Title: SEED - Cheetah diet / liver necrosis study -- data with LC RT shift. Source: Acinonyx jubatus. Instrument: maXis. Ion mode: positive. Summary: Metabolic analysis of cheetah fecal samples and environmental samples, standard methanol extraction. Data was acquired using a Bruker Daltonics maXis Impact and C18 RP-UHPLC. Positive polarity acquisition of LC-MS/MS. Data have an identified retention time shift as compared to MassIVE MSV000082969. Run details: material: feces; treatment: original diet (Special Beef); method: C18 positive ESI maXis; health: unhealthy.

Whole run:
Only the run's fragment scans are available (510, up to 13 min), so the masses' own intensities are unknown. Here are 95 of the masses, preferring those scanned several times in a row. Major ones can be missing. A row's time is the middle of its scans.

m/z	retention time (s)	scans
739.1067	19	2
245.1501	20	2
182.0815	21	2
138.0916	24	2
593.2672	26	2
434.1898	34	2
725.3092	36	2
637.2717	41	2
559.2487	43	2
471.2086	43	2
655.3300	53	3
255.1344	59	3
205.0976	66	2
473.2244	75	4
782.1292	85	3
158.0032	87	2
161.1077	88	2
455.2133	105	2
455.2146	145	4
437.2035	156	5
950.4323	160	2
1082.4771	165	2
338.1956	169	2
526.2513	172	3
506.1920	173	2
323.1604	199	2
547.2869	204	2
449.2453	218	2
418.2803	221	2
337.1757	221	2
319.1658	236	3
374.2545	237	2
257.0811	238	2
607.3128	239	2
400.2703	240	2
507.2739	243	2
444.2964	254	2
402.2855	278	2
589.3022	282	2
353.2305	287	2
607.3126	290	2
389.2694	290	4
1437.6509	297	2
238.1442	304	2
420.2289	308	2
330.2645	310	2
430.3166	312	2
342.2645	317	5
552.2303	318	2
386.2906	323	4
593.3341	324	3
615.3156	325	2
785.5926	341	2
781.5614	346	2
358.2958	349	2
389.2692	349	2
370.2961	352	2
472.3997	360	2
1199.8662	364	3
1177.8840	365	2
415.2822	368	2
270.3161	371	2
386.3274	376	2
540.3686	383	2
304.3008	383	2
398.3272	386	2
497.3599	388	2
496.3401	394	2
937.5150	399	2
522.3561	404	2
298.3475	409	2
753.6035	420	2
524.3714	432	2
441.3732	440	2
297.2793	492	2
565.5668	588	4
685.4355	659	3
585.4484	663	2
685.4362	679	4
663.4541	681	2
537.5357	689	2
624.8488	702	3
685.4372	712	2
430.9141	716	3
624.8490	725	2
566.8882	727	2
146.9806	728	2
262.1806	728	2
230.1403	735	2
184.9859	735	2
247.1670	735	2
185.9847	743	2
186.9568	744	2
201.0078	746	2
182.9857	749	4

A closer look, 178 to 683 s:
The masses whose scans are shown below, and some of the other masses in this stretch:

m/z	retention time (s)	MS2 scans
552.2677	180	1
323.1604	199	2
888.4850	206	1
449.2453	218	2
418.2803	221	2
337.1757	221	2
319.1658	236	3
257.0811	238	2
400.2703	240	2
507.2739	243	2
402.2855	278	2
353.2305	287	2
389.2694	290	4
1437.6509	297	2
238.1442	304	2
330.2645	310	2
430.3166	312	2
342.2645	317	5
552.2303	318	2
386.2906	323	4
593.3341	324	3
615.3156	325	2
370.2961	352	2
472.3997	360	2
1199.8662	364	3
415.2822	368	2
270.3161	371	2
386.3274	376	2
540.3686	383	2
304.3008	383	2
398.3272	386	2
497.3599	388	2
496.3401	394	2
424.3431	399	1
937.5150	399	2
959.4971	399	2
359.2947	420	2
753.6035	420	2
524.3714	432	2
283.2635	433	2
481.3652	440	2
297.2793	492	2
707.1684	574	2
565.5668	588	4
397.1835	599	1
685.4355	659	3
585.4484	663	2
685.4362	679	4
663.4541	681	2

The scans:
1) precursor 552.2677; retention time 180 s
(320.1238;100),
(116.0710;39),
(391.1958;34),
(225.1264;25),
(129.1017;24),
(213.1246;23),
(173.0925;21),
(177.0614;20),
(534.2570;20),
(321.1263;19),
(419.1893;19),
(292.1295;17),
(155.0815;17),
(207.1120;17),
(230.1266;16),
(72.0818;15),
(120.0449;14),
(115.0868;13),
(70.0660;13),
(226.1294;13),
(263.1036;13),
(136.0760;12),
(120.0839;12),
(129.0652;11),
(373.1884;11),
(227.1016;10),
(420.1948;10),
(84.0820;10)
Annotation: Neutral losses: H2O to 534.2570. Small ions: 173.0925 C7H13N2O3+, 136.0760 C8H10NO+, 116.0710 C5H10NO2+, 115.0868 C5H11N2O+, 70.0660 C4H8N+. Tentative formulas, best first: C25H38N5O9+ 0.17. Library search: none.

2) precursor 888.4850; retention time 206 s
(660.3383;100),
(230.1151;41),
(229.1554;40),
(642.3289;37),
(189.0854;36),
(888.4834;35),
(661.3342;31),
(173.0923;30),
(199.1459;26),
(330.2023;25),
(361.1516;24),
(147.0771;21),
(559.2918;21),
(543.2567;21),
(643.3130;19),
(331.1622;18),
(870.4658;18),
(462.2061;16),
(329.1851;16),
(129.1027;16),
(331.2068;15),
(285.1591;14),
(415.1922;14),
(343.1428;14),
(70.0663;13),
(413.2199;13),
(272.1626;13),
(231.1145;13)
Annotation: Small ions: 173.0923 C7H13N2O3+, 147.0771 C5H11N2O3+, 129.1027 C6H13N2O+. No formula scored well. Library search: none.

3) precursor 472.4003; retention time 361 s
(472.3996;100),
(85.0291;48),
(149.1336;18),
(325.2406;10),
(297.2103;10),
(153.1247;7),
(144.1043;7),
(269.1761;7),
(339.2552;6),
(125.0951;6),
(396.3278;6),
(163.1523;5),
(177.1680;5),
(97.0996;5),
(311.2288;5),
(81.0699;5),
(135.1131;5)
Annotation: Ion formula probably C27H54NO5+.

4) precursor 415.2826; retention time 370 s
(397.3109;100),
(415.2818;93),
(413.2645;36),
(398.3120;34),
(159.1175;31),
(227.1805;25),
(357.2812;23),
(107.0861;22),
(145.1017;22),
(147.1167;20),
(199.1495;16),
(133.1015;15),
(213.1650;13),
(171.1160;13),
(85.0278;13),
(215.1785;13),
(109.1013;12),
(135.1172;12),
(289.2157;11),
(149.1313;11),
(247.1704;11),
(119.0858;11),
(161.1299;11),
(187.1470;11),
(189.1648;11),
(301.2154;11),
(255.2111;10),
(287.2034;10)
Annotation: Composition C24H40NaO4+; not identified further. Confidence 1.00. Likely class: Steroids and steroid derivatives.
Assigned peaks: 85.0278 C4H5O2+; 107.0861 C8H11+; 109.1013 C8H13+; 119.0858 C9H11+; 133.1015 C10H13+; 135.1172 C10H15+; 145.1017 C11H13+; 147.1167 C11H15+; 159.1175 C12H15+; 189.1648 C14H21+; 199.1495 C15H19+; 213.1650 C16H21+; 227.1805 C17H23+; 247.1704 C16H23O2+; 255.2111 C19H27+; 301.2154 C18H30NaO2+; 357.2812 C24H37O2+; 415.2818 C24H40NaO4+ (precursor)

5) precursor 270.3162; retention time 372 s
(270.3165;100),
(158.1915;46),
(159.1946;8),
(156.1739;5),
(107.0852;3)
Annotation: [M]+ of C18H40N, probably Dimethyldioctylammonium, CCCCCCCC[N+](C)(C)CCCCCCCC. Confidence 0.83. Likely class: Organonitrogen compounds.
Possible structures for C18H40N [M]+ (probability): Dimethyldioctylammonium, CCCCCCCC[N+](C)(C)CCCCCCCC 83%; none of these 17%
Assigned peaks: 158.1915 C10H24N+; 270.3165 C18H40N+ (precursor)

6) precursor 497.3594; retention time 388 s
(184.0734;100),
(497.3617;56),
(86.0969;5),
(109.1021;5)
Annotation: Small ions: 86.0969 C5H12N+. Tentative formulas, best first: C30H50NaO4+ 0.14. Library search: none.

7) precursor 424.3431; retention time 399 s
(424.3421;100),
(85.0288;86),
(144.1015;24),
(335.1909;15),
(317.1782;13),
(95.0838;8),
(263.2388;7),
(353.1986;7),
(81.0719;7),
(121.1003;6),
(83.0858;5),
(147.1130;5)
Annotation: Ion formula probably C25H46NO4+. This ion alone may not settle the call. Confidence 0.83.
Assigned peaks: 83.0858 C6H11+; 85.0288 C4H5O2+; 144.1015 C7H14NO2+; 263.2388 C18H31O+; 424.3421 C25H46NO4+ (precursor)

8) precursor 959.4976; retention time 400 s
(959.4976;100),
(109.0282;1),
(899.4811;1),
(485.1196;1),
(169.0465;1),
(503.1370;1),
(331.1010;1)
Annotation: Ion C49H76NaO17+, likely [M+Na]+ of C49H76O17; structure open. This ion alone may not settle the call. Confidence 0.82.
Assigned peaks: 109.0282 C6H5O2+; 331.1010 C12H20NaO9+; 959.4976 C49H76NaO17+ (precursor)

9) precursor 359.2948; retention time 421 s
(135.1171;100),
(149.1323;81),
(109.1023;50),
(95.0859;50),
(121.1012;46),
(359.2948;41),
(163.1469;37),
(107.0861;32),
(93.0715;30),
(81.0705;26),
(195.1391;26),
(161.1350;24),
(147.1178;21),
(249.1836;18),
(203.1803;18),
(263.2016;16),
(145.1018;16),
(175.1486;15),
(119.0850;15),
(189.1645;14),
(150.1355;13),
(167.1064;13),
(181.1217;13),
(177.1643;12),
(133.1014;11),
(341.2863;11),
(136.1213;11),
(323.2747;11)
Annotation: Tentatively Lithocholic acid, CC(CCC(=O)O)C1CCC2C3CCC4CC(O)CCC4(C)C3CCC12C (C24H40O3, [M+H-H2O]+). Confidence 0.60. Likely class: Steroids and steroid derivatives.
Possible structures for C24H40O3 [M+H-H2O]+ (probability): Lithocholic acid, CC(CCC(=O)O)C1CCC2C3CCC4CC(O)CCC4(C)C3CCC12C 60%; CC(CCC(=O)O)C1CCC2C3CCC4CCCC(O)C4(C)C3CCC12C 4%; 7alpha-Hydroxy-5beta-cholan-24-oic Acid, CC(CCC(=O)O)C1CCC2C3C(O)CC4CCCCC4(C)C3CCC12C 3%; none of these 33%
Assigned peaks: 81.0705 C6H9+; 95.0859 C7H11+; 107.0861 C8H11+; 109.1023 C8H13+; 119.0850 C9H11+; 121.1012 C9H13+; 133.1014 C10H13+; 135.1171 C10H15+; 145.1018 C11H13+; 147.1178 C11H15+; 149.1323 C11H17+; 167.1064 C10H15O2+; 175.1486 C13H19+; 177.1643 C13H21+; 189.1645 C14H21+; 195.1391 C12H19O2+; 203.1803 C15H23+; 263.2016 C17H27O2+ loss of C7H12; 323.2747 C24H35+ loss of 2 H2O; 341.2863 C24H37O+ loss of H2O; 359.2948 C24H39O2+ (precursor)

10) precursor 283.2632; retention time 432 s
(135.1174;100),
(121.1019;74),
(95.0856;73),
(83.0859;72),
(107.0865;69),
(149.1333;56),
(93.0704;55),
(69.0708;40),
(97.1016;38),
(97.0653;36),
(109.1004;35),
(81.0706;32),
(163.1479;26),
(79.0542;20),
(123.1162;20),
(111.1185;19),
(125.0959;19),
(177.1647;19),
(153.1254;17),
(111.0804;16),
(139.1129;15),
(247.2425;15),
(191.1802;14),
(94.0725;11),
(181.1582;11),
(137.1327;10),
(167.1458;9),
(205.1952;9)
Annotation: Ion C18H35O2+, likely [M+H]+ of C18H34O2; structure open. Confidence 0.86. Likely class: Fatty Acyls.
Assigned peaks: 69.0708 C5H9+; 79.0542 C6H7+; 81.0706 C6H9+; 83.0859 C6H11+; 93.0704 C7H9+; 95.0856 C7H11+; 97.0653 C6H9O+; 97.1016 C7H13+; 107.0865 C8H11+; 111.0804 C7H11O+; 121.1019 C9H13+; 123.1162 C9H15+; 125.0959 C8H13O+; 135.1174 C10H15+; 137.1327 C10H17+; 139.1129 C9H15O+; 149.1333 C11H17+; 181.1582 C12H21O+; 205.1952 C15H25+; 247.2425 C18H31+ loss of 2 H2O

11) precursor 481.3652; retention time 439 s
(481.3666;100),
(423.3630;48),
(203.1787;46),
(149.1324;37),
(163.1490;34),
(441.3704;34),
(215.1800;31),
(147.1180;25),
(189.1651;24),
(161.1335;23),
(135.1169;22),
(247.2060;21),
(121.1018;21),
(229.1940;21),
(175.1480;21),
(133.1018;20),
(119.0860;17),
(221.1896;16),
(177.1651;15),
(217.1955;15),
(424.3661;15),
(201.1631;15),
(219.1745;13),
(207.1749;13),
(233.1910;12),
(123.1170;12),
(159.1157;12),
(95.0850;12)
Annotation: Ion C30H50NaO3+, likely [M+Na]+ of C30H50O3; structure open. Confidence 0.87.
Assigned peaks: 95.0850 C7H11+; 119.0860 C9H11+; 121.1018 C9H13+; 123.1170 C9H15+; 133.1018 C10H13+; 135.1169 C10H15+; 147.1180 C11H15+; 149.1324 C11H17+; 161.1335 C12H17+; 163.1490 C12H19+; 175.1480 C13H19+; 177.1651 C13H21+; 189.1651 C14H21+; 207.1749 C14H23O+; 215.1800 C16H23+; 217.1955 C16H25+; 219.1745 C15H23O+; 221.1896 C15H25O+; 233.1910 C16H25O+; 247.2060 C17H27O+; 481.3666 C30H50NaO3+ (precursor)

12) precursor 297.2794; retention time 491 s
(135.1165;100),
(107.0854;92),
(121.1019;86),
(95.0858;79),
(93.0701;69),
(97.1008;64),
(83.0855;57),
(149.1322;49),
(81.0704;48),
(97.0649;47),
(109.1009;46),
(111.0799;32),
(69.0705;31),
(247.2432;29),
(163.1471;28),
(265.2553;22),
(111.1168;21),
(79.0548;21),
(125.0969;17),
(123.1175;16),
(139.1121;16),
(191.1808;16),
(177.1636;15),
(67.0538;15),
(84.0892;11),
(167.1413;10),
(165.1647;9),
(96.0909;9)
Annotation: Ion C19H37O2+, likely [M+H]+ of C19H36O2; structure open. Confidence 0.83. Likely class: Fatty Acyls.
Assigned peaks: 67.0538 C5H7+; 69.0705 C5H9+; 79.0548 C6H7+; 81.0704 C6H9+; 83.0855 C6H11+; 93.0701 C7H9+; 95.0858 C7H11+; 97.0649 C6H9O+; 97.1008 C7H13+; 107.0854 C8H11+; 109.1009 C8H13+; 111.0799 C7H11O+; 111.1168 C8H15+; 121.1019 C9H13+; 123.1175 C9H15+; 125.0969 C8H13O+; 135.1165 C10H15+; 139.1121 C9H15O+; 149.1322 C11H17+; 165.1647 C12H21+; 247.2432 C18H31+

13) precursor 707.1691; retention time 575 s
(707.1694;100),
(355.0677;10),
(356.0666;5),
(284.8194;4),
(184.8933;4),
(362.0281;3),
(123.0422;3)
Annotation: Reads as siloxane background ion. This scan alone may not settle the call. Confidence 0.93.

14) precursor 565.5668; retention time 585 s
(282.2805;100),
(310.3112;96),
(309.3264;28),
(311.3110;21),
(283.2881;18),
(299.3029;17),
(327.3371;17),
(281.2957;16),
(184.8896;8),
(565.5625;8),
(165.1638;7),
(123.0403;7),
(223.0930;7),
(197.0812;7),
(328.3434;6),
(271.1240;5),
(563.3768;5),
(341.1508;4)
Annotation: Likely N-[2-(hexadecanoylamino)ethyl]octadecanamide, CCCCCCCCCCCCCCCCCC(=O)NCCNC(=O)CCCCCCCCCCCCCCC or a close isomer (C36H72N2O2, [M+H]+). Confidence 0.73. Likely class: Fatty Acyls.
Assigned peaks: 165.1638 C12H21+; 281.2957 C18H37N2+; 282.2805 C18H36NO+; 309.3264 C20H41N2+; 310.3112 C20H40NO+; 327.3371 C20H43N2O+; 565.5625 C36H73N2O2+ (precursor)

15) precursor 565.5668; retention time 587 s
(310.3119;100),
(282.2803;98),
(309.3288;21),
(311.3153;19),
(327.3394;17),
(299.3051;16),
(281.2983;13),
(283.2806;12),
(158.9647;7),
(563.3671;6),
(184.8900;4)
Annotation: Likely N-[2-(hexadecanoylamino)ethyl]octadecanamide, CCCCCCCCCCCCCCCCCC(=O)NCCNC(=O)CCCCCCCCCCCCCCC or a close isomer (C36H72N2O2, [M+H]+). Confidence 0.73. Likely class: Fatty Acyls.
Assigned peaks: 282.2803 C18H36NO+; 299.3051 C18H39N2O+; 309.3288 C20H41N2+; 310.3119 C20H40NO+; 327.3394 C20H43N2O+

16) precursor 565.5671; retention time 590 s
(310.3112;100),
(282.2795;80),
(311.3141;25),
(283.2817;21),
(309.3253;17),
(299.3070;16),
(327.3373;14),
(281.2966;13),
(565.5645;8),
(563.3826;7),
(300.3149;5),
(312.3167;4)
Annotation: Ion formula probably C36H73N2O2+. This spectrum alone may not be enough to confirm it. Confidence 0.82.
Possible structures for C36H72N2O2 [M+H]+ (probability): N-[2-(hexadecanoylamino)ethyl]octadecanamide, CCCCCCCCCCCCCCCCCC(=O)NCCNC(=O)CCCCCCCCCCCCCCC 11%; CCCCCCCCCCCCCCCC(=O)NCCN(CC)C(=O)CCCCCCCCCCCCCCC (in silico) 5%; none of these 84%
Assigned peaks: 281.2966 C18H37N2+; 282.2795 C18H36NO+; 299.3070 C18H39N2O+; 310.3112 C20H40NO+; 327.3373 C20H43N2O+; 565.5645 C36H73N2O2+ (precursor)

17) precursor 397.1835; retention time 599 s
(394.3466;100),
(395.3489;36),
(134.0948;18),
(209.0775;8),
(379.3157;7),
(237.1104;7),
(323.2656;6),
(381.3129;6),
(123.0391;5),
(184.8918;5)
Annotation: Ion formula probably C18H30NaO8+. This spectrum alone may not be enough to confirm it. Much of the strong signal is not assigned to this ion.

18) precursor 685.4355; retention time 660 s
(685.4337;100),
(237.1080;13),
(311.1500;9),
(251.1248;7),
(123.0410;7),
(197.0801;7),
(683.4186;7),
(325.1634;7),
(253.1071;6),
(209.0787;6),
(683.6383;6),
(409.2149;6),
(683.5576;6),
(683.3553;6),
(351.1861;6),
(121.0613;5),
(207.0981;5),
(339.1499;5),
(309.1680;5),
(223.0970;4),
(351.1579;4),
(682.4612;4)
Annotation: Ion formula probably C42H63NaO4P+. This ion alone may not settle the call.

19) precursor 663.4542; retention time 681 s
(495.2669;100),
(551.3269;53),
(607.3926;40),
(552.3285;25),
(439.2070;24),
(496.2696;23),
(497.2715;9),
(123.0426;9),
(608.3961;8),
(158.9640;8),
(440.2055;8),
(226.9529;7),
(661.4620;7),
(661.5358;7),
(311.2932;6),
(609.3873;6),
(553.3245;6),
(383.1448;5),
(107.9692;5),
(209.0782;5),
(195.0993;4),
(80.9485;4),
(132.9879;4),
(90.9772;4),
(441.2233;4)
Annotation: Tentatively Tris(2,4-di-tert-butylphenyl)phosphate, CC(C)(C)c1ccc(OP(=O)(Oc2ccc(C(C)(C)C)cc2C(C)(C)C)Oc2ccc(C(C)(C)C)cc2C(C)(C)C)c(C(C)(C)C)c1 or a related isomer (C42H63O4P, [M+H]+). This ion alone may not settle the call. Confidence 0.50.
Assigned peaks: 495.2669 C30H40O4P+; 607.3926 C38H56O4P+ loss of C4H8

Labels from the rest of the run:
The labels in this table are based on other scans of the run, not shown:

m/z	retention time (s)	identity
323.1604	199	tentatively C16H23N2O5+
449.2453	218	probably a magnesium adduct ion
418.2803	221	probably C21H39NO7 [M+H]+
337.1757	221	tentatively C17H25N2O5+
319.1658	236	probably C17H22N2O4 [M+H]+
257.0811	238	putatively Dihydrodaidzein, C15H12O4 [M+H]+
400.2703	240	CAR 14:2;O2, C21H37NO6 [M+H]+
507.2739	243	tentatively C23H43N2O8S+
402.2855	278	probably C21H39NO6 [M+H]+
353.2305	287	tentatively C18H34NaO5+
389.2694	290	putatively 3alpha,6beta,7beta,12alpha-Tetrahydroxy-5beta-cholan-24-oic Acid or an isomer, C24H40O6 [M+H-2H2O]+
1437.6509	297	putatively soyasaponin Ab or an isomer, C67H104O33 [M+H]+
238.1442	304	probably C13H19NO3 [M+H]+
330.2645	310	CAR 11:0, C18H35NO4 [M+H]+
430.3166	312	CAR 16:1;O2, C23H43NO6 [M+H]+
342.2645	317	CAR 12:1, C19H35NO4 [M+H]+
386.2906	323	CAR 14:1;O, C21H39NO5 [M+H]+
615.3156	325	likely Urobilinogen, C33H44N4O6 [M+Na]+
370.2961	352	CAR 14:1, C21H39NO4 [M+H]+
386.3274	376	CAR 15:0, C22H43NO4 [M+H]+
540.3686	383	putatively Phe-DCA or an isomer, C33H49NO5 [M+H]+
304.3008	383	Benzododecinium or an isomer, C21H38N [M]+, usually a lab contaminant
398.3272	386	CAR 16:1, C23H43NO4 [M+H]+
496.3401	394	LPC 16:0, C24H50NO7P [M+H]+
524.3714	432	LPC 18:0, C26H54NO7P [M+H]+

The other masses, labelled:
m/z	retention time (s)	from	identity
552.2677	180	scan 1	unknown
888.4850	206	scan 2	unknown
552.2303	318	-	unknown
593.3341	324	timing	probably [M+H]+ of the molecule that gives 615.3156 (likely Urobilinogen)
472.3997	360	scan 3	tentatively C27H54NO5+
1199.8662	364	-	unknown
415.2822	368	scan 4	C24H40NaO4+
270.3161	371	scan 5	likely Dimethyldioctylammonium, C18H40N [M]+, usually a lab contaminant
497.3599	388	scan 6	unknown
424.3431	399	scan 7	tentatively C25H46NO4+
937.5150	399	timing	probably [M+H]+ of the molecule that gives 959.4971 (C49H76O17)
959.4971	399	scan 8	probably C49H76O17 [M+Na]+
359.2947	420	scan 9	tentatively Lithocholic acid, C24H40O3 [M+H-H2O]+
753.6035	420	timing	probably [2M+H]+ of the molecule that gives 359.2947 (tentatively Lithocholic acid)
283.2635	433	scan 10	probably C18H34O2 [M+H]+
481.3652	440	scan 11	probably C30H50O3 [M+Na]+
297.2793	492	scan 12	probably C19H36O2 [M+H]+
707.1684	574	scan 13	probably a siloxane background ion
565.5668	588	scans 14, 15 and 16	likely N-[2-(hexadecanoylamino)ethyl]octadecanamide or an isomer, C36H72N2O2 [M+H]+, usually a lab contaminant
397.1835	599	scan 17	tentatively C18H30NaO8+ (the spectrum may be mixed)
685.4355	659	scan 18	tentatively C42H63NaO4P+
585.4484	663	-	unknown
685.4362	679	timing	probably [M+Na]+ of the molecule that gives 663.4541 (tentatively Tris(2,4-di-tert-butylphenyl)phosphate or an isomer), usually a lab contaminant
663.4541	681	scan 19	tentatively Tris(2,4-di-tert-butylphenyl)phosphate or an isomer, C42H63O4P [M+H]+, usually a lab contaminant

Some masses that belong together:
- At 325 s, 2 masses probably come from one molecule, likely Urobilinogen (C33H44N4O6): 615.3156 [M+Na]+ and 593.3341 [M+H]+.
- At 399 s, 2 masses probably come from one molecule, C49H76O17: 959.4971 [M+Na]+ and 937.5150 [M+H]+.
- At 420 s, 2 masses probably come from one molecule, tentatively Lithocholic acid (C24H40O3): 359.2947 [M+H-H2O]+ and 753.6035 [2M+H]+.
- At 681 s, 2 masses probably come from one molecule, tentatively Tris(2,4-di-tert-butylphenyl)phosphate or an isomer (C42H63O4P), usually a lab contaminant: 663.4541 [M+H]+ and 685.4362 [M+Na]+.